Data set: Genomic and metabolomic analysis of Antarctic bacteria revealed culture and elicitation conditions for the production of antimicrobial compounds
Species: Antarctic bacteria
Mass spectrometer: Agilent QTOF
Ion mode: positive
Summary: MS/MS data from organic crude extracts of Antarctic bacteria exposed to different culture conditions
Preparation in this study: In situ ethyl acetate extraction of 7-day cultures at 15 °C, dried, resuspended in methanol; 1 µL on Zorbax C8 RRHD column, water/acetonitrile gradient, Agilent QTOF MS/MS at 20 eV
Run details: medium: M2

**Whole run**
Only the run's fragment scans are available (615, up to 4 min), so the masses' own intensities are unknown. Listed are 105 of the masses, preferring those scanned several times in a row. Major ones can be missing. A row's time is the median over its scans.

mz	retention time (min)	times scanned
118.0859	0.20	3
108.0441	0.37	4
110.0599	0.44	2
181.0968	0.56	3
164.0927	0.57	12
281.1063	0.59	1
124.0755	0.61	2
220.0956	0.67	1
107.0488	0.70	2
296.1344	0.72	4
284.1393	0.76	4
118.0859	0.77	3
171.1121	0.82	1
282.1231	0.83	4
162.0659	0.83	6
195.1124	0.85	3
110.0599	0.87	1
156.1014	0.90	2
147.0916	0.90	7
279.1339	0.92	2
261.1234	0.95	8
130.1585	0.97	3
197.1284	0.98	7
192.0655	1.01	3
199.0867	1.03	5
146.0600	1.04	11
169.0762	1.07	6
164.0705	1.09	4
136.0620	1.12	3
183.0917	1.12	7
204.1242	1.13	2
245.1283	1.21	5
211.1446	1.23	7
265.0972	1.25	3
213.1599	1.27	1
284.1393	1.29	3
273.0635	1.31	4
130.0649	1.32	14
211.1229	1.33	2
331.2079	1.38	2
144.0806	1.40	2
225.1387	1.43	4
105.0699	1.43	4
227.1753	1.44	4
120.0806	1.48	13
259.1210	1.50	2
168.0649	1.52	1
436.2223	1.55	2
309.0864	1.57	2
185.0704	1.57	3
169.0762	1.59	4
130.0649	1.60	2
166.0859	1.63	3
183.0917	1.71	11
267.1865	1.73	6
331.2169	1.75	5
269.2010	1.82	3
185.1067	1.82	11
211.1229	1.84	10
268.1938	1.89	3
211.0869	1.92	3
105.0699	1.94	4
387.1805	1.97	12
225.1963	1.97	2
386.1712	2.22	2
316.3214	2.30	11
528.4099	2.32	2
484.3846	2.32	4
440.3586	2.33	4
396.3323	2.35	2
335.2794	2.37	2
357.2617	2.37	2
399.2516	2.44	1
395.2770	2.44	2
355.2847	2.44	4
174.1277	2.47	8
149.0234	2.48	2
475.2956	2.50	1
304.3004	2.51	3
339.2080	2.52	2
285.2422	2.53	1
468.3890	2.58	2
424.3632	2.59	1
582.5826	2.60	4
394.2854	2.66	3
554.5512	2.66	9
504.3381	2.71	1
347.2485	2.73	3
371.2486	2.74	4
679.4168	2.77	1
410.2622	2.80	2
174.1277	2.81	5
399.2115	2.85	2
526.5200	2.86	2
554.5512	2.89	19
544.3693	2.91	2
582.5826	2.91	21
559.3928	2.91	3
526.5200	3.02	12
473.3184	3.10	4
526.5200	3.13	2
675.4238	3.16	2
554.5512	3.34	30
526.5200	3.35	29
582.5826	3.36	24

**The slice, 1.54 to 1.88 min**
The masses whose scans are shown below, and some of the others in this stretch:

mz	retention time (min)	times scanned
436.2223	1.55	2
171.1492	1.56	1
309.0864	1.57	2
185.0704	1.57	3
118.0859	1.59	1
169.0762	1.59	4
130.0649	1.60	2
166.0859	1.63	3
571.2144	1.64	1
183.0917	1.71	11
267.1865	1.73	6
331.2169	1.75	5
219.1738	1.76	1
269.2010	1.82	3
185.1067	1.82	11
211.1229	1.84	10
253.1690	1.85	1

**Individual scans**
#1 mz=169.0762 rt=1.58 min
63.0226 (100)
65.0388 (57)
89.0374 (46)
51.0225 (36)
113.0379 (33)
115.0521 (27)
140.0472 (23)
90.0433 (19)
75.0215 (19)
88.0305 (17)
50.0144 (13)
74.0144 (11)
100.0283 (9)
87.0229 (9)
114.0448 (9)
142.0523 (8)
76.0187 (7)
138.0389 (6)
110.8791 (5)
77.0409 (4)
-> [M+H]+ of C11H8N2; best candidate, uncertain: Norharman, c1ccc2c(c1)[nH]c1cnccc12.
Possible structures for C11H8N2 [M+H]+ (probability): Norharman, c1ccc2c(c1)[nH]c1cnccc12 (0.52) | C1=Cc2c[nH]c3cccc(c23)C=N1 (0.04) | none of these (0.44)
Fragment ions: 51.0225 C4H3+ | 63.0226 C5H3+ | 65.0388 C5H5+ | 89.0374 C7H5+ | 113.0379 C9H5+

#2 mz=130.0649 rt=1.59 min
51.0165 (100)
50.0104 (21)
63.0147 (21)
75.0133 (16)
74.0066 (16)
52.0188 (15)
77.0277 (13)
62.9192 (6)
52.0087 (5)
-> Tentative composition C9H8N+. Much of the strong signal is not assigned to this ion.

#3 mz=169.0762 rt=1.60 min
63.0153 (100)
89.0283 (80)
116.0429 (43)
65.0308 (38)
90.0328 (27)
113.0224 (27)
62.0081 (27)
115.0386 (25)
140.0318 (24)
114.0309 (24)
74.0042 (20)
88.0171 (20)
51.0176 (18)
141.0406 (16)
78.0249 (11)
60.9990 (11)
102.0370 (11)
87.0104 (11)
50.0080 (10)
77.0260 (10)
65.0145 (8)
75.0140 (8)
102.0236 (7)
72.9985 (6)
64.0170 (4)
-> Composition C11H9N2+; not identified further. A better scan would help confirm this. Much of the strong signal is not assigned to this ion.

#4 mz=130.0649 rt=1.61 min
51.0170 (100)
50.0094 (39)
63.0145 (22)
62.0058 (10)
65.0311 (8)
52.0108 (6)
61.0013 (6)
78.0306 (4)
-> Tentative composition C9H8N+. Much of the strong signal is not assigned to this ion.

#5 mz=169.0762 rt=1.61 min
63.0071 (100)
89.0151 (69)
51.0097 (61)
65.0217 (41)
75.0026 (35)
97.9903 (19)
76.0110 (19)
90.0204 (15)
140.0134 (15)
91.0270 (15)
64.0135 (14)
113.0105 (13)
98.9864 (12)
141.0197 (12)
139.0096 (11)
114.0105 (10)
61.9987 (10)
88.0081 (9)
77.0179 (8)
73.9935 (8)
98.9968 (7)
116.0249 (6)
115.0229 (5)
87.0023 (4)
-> Composition C11H9N2+; not identified further. A better scan would help confirm this. Much of the strong signal is not assigned to this ion.

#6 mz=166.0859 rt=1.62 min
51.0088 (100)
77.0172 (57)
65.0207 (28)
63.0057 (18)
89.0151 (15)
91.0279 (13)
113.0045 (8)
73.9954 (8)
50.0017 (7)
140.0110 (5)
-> Ion C9H12NO2+, likely [M+H]+ of C9H11NO2; structure open. Much of the strong signal is not assigned to this ion.

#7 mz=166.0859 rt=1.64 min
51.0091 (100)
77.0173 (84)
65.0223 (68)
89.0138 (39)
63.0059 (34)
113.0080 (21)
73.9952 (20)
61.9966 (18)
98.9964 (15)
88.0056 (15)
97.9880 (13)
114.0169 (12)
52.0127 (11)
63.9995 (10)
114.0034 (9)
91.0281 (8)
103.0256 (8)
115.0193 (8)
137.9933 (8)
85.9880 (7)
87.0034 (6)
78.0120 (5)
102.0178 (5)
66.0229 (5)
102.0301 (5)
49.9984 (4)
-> Ion C9H12NO2+, likely [M+H]+ of C9H11NO2; structure open. Much of the strong signal is not assigned to this ion.

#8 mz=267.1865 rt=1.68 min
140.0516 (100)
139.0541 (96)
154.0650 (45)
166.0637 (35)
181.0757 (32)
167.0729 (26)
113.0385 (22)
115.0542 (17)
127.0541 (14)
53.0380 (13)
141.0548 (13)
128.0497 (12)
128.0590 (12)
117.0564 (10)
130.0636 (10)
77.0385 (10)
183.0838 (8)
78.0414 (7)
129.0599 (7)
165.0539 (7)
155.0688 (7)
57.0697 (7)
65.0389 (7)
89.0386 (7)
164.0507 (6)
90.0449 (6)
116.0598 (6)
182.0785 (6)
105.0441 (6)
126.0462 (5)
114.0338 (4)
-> Reads as calcium adduct ion (CaC14H29NO+).

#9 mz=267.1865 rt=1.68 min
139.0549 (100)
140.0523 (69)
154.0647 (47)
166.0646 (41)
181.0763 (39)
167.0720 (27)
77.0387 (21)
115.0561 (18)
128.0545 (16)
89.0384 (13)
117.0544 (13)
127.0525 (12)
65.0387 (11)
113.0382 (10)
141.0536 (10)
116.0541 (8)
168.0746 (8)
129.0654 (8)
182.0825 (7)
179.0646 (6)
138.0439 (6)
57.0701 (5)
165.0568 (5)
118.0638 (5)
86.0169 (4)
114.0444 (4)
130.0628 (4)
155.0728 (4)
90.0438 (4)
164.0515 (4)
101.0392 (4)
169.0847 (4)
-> Reads as calcium adduct ion (CaC14H29NO+).

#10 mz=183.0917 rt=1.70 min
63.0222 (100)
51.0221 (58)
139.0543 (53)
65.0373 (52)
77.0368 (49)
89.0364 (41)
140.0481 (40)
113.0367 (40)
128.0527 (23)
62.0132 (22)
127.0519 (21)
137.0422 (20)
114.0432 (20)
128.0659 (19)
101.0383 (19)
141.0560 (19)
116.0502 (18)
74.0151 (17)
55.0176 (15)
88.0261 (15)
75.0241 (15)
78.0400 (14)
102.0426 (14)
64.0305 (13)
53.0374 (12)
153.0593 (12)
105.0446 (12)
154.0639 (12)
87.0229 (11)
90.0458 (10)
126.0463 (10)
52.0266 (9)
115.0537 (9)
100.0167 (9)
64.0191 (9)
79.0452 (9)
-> Ion C12H11N2+, likely [M+H]+ of C12H10N2; structure open. A better scan would help confirm this.
Possible structures for C12H10N2 [M+H]+ (probability): 5,10-dihydrophenazine, c1ccc2c(c1)Nc1ccccc1N2 (0.07) | 9H-carbazol-3-amine, Nc1ccc2[nH]c3ccccc3c2c1 (0.05) | none of these (0.88)
Fragment ions: 51.0221 C4H3+ | 53.0374 C4H5+ | 63.0222 C5H3+ | 64.0191 C4H2N+ | 65.0373 C5H5+ | 77.0368 C6H5+ | 101.0383 C8H5+ | 105.0446 C6H5N2+ | 113.0367 C9H5+ | 115.0537 C9H7+ | 116.0502 C8H6N+ | 139.0543 C11H7+ | 140.0481 C10H6N+ | 154.0639 C11H8N+

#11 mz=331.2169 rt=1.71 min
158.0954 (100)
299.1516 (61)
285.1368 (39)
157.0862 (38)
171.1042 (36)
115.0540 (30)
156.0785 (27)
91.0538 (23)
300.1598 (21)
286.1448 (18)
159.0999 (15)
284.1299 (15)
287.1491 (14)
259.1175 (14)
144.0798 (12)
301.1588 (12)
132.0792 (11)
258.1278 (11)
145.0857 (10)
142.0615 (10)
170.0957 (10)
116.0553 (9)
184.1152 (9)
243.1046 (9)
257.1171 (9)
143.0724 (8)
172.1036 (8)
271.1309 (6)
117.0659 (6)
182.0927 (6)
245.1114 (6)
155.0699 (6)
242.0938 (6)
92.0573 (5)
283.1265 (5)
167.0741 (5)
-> [M]+ of C23H27N2; best candidate, uncertain: CN1C(=CC2=[N+](C)c3ccccc3C2(C)C)C(C)(C)c2ccccc21.

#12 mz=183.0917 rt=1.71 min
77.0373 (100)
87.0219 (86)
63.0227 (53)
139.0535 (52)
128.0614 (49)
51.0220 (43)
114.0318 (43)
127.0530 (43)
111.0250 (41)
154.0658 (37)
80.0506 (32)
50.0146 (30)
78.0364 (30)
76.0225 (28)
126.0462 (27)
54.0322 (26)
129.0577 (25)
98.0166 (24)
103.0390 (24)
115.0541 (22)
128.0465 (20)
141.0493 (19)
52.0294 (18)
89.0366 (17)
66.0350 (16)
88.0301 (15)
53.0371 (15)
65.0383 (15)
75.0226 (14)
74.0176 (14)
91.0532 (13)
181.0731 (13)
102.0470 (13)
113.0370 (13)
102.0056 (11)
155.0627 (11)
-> Ion C12H11N2+, likely [M+H]+ of C12H10N2; structure open. A better scan would help confirm this.
Possible structures for C12H10N2 [M+H]+ (probability): 5,10-dihydrophenazine, c1ccc2c(c1)Nc1ccccc1N2 (0.20) | none of these (0.80)
Fragment ions: 51.0220 C4H3+ | 53.0371 C4H5+ | 54.0322 C3H4N+ | 63.0227 C5H3+ | 65.0383 C5H5+ | 66.0350 C4H4N+ | 77.0373 C6H5+ | 80.0506 C5H6N+ | 91.0532 C7H7+ | 113.0370 C9H5+ | 115.0541 C9H7+ | 127.0530 C10H7+ | 139.0535 C11H7+ | 154.0658 C11H8N+

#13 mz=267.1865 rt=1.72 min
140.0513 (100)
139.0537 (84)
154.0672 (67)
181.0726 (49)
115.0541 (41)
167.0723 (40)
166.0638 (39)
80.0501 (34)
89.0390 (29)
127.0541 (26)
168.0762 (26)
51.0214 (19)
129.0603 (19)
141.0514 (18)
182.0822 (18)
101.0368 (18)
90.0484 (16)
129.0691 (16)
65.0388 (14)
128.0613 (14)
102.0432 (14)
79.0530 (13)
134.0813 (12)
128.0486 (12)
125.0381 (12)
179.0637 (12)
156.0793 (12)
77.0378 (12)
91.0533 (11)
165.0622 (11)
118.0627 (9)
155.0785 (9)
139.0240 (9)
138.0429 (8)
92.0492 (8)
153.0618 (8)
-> Reads as calcium adduct ion (CaC14H29NO+).

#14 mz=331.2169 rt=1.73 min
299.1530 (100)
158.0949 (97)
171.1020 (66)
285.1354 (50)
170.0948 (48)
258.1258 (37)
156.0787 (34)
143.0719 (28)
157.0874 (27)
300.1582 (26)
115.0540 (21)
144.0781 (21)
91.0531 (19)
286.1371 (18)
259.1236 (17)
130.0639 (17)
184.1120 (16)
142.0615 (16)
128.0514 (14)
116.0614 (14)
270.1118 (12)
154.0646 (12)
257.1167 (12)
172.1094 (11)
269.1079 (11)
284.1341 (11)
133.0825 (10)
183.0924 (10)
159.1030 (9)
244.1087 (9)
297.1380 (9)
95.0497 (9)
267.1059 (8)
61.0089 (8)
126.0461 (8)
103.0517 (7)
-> Tentative composition C23H27N2+.
Fragment ions: 91.0531 C7H7+ | 115.0540 C9H7+ | 130.0639 C9H8N+ | 154.0646 C11H8N+ | 156.0787 C11H10N+ | 158.0949 C11H12N+ | 170.0948 C12H12N+ | 183.0924 C12H11N2+ | 184.1120 C13H14N+ | 258.1258 C19H16N+ | 259.1236 C18H15N2+

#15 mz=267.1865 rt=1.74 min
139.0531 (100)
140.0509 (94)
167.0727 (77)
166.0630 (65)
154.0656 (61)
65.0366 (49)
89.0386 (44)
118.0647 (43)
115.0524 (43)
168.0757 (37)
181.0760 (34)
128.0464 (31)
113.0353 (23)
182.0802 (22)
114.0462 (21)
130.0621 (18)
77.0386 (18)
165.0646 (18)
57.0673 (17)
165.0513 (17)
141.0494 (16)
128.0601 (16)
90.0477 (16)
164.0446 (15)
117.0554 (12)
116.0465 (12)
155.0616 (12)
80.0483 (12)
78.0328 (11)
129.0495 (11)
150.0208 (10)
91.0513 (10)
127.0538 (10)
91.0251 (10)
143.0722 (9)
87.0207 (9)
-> Reads as calcium adduct ion (CaC14H29NO+).

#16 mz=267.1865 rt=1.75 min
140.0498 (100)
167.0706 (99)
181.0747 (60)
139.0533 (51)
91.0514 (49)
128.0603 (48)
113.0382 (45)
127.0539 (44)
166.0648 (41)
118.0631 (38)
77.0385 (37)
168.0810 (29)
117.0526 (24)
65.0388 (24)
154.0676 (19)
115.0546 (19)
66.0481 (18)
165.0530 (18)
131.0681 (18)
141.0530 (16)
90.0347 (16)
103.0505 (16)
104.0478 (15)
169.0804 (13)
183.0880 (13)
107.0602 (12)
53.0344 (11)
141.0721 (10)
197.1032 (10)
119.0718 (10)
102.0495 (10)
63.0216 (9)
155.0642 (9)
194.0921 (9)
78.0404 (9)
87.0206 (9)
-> Reads as calcium adduct ion (CaC14H29NO+).

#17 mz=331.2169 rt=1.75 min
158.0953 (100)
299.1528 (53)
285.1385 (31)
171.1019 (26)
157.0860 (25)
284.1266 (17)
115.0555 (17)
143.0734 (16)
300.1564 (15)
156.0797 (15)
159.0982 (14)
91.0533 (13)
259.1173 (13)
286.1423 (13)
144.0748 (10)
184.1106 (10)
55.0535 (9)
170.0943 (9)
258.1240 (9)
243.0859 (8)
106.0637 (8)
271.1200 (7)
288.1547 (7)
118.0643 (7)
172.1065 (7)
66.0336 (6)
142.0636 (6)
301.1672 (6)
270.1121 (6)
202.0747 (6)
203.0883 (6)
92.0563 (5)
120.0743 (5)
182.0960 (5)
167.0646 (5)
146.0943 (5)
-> Tentative composition C23H27N2+. A better scan would help confirm this. Much of the strong signal is not assigned to this ion.

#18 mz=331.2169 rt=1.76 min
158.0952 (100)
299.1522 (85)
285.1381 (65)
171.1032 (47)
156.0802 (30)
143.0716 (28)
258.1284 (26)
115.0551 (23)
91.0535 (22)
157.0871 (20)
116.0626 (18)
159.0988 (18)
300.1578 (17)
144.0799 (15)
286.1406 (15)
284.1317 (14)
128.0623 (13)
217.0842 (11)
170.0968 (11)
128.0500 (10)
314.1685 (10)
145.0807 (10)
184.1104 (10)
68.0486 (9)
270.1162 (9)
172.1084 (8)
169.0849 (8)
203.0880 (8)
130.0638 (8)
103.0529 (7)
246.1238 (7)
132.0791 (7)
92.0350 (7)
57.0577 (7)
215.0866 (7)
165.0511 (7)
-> [M]+ of C23H27N2; best candidate, uncertain: CN1C(=CC2=[N+](C)c3ccccc3C2(C)C)C(C)(C)c2ccccc21.
Possible structures for C23H27N2 [M]+ (probability): CN1C(=CC2=[N+](C)c3ccccc3C2(C)C)C(C)(C)c2ccccc21 (0.58) | none of these (0.42)
Fragment ions: 68.0486 C4H6N+ | 91.0535 C7H7+ | 103.0529 C8H7+ | 115.0551 C9H7+ | 128.0500 C9H6N+ | 130.0638 C9H8N+ | 132.0791 C9H10N+ | 144.0799 C10H10N+ | 156.0802 C11H10N+ | 158.0952 C11H12N+ | 170.0968 C12H12N+ | 184.1104 C13H14N+ | 215.0866 C17H11+ | 258.1284 C19H16N+

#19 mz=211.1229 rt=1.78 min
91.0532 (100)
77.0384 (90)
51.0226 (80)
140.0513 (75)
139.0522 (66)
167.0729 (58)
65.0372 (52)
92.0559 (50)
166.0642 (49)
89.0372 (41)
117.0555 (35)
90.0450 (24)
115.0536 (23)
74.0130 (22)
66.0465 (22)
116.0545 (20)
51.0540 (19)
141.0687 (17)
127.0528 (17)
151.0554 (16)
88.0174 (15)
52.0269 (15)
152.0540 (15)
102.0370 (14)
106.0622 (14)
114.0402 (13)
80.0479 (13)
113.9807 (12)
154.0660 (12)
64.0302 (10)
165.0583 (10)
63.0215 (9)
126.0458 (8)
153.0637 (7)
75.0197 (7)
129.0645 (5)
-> Ion C14H15N2+, likely [M+H]+ of C14H14N2; structure open.
Possible structures for C14H14N2 [M+H]+ (probability): N,N-diphenylaziridin-1-amine, c1ccc(N(c2ccccc2)N2CC2)cc1 (0.07) | 2-ethenyl-1,1-diphenylhydrazine, C=CNN(c1ccccc1)c1ccccc1 (0.05) | none of these (0.88)
Fragment ions: 51.0226 C4H3+ | 63.0215 C5H3+ | 65.0372 C5H5+ | 77.0384 C6H5+ | 80.0479 C5H6N+ | 89.0372 C7H5+ | 91.0532 C7H7+ | 115.0536 C9H7+ | 127.0528 C10H7+ | 139.0522 C11H7+ | 141.0687 C11H9+ | 154.0660 C11H8N+ | 166.0642 C12H8N+

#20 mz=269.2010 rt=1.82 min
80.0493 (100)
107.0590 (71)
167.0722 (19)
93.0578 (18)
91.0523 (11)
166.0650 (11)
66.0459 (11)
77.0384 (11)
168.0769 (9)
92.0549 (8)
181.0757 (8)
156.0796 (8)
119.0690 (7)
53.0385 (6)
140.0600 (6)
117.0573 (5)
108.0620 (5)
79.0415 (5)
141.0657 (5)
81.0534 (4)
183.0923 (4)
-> [M+H]+ of C18H24N2, probably 6PPD, CC(C)CC(C)Nc1ccc(Nc2ccccc2)cc1. Likely class: Organonitrogen compounds.
Possible structures for C18H24N2 [M+H]+ (probability): 6PPD, CC(C)CC(C)Nc1ccc(Nc2ccccc2)cc1 (0.87) | 4-N-hexan-2-yl-1-N-phenylbenzene-1,4-diamine, CCCCC(C)Nc1ccc(Nc2ccccc2)cc1 (0.04) | none of these (0.09)
Fragment ions: 53.0385 C4H5+ | 77.0384 C6H5+ phenyl | 80.0493 C5H6N+ | 91.0523 C7H7+ | 107.0590 C6H7N2+ | 156.0796 C11H10N+ | 183.0923 C12H11N2+

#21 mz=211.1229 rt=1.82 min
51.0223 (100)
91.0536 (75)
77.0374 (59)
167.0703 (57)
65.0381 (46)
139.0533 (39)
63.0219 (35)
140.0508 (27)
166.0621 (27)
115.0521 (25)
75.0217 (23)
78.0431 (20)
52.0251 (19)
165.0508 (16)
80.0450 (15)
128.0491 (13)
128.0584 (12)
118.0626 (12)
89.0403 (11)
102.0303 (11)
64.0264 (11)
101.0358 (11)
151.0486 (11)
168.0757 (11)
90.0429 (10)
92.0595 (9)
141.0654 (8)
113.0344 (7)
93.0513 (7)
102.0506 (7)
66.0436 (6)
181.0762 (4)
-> Ion C14H15N2+, likely [M+H]+ of C14H14N2; structure open.
Possible structures for C14H14N2 [M+H]+ (probability): N,N-diphenylaziridin-1-amine, c1ccc(N(c2ccccc2)N2CC2)cc1 (0.07) | 2-ethenyl-1,1-diphenylhydrazine, C=CNN(c1ccccc1)c1ccccc1 (0.05) | none of these (0.88)
Fragment ions: 51.0223 C4H3+ | 63.0219 C5H3+ | 65.0381 C5H5+ | 77.0374 C6H5+ | 91.0536 C7H7+ | 128.0491 C9H6N+ | 139.0533 C11H7+ | 181.0762 C12H9N2+

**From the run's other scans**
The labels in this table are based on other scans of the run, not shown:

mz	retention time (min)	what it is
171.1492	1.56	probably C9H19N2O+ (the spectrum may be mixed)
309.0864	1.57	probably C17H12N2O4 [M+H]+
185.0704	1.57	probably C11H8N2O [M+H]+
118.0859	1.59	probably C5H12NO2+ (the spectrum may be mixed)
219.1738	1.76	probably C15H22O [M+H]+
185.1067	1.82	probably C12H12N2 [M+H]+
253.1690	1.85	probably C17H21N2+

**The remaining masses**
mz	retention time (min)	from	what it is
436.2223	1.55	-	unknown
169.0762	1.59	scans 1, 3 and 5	tentatively Norharman, C11H8N2 [M+H]+
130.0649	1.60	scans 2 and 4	tentatively C9H8N+ (the spectrum may be mixed)
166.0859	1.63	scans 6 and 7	probably C9H11NO2 [M+H]+ (the spectrum may be mixed)
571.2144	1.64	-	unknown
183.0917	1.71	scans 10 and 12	probably C12H10N2 [M+H]+
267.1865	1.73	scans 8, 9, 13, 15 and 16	probably a calcium adduct ion
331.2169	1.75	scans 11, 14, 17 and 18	tentatively CN1C(=CC2=[N+](C)c3ccccc3C2(C)C)C(C)(C)c2ccccc21, C23H27N2 [M]+, usually a lab contaminant
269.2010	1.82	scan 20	likely 6PPD, C18H24N2 [M+H]+, usually a lab contaminant
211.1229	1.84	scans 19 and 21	probably C14H14N2 [M+H]+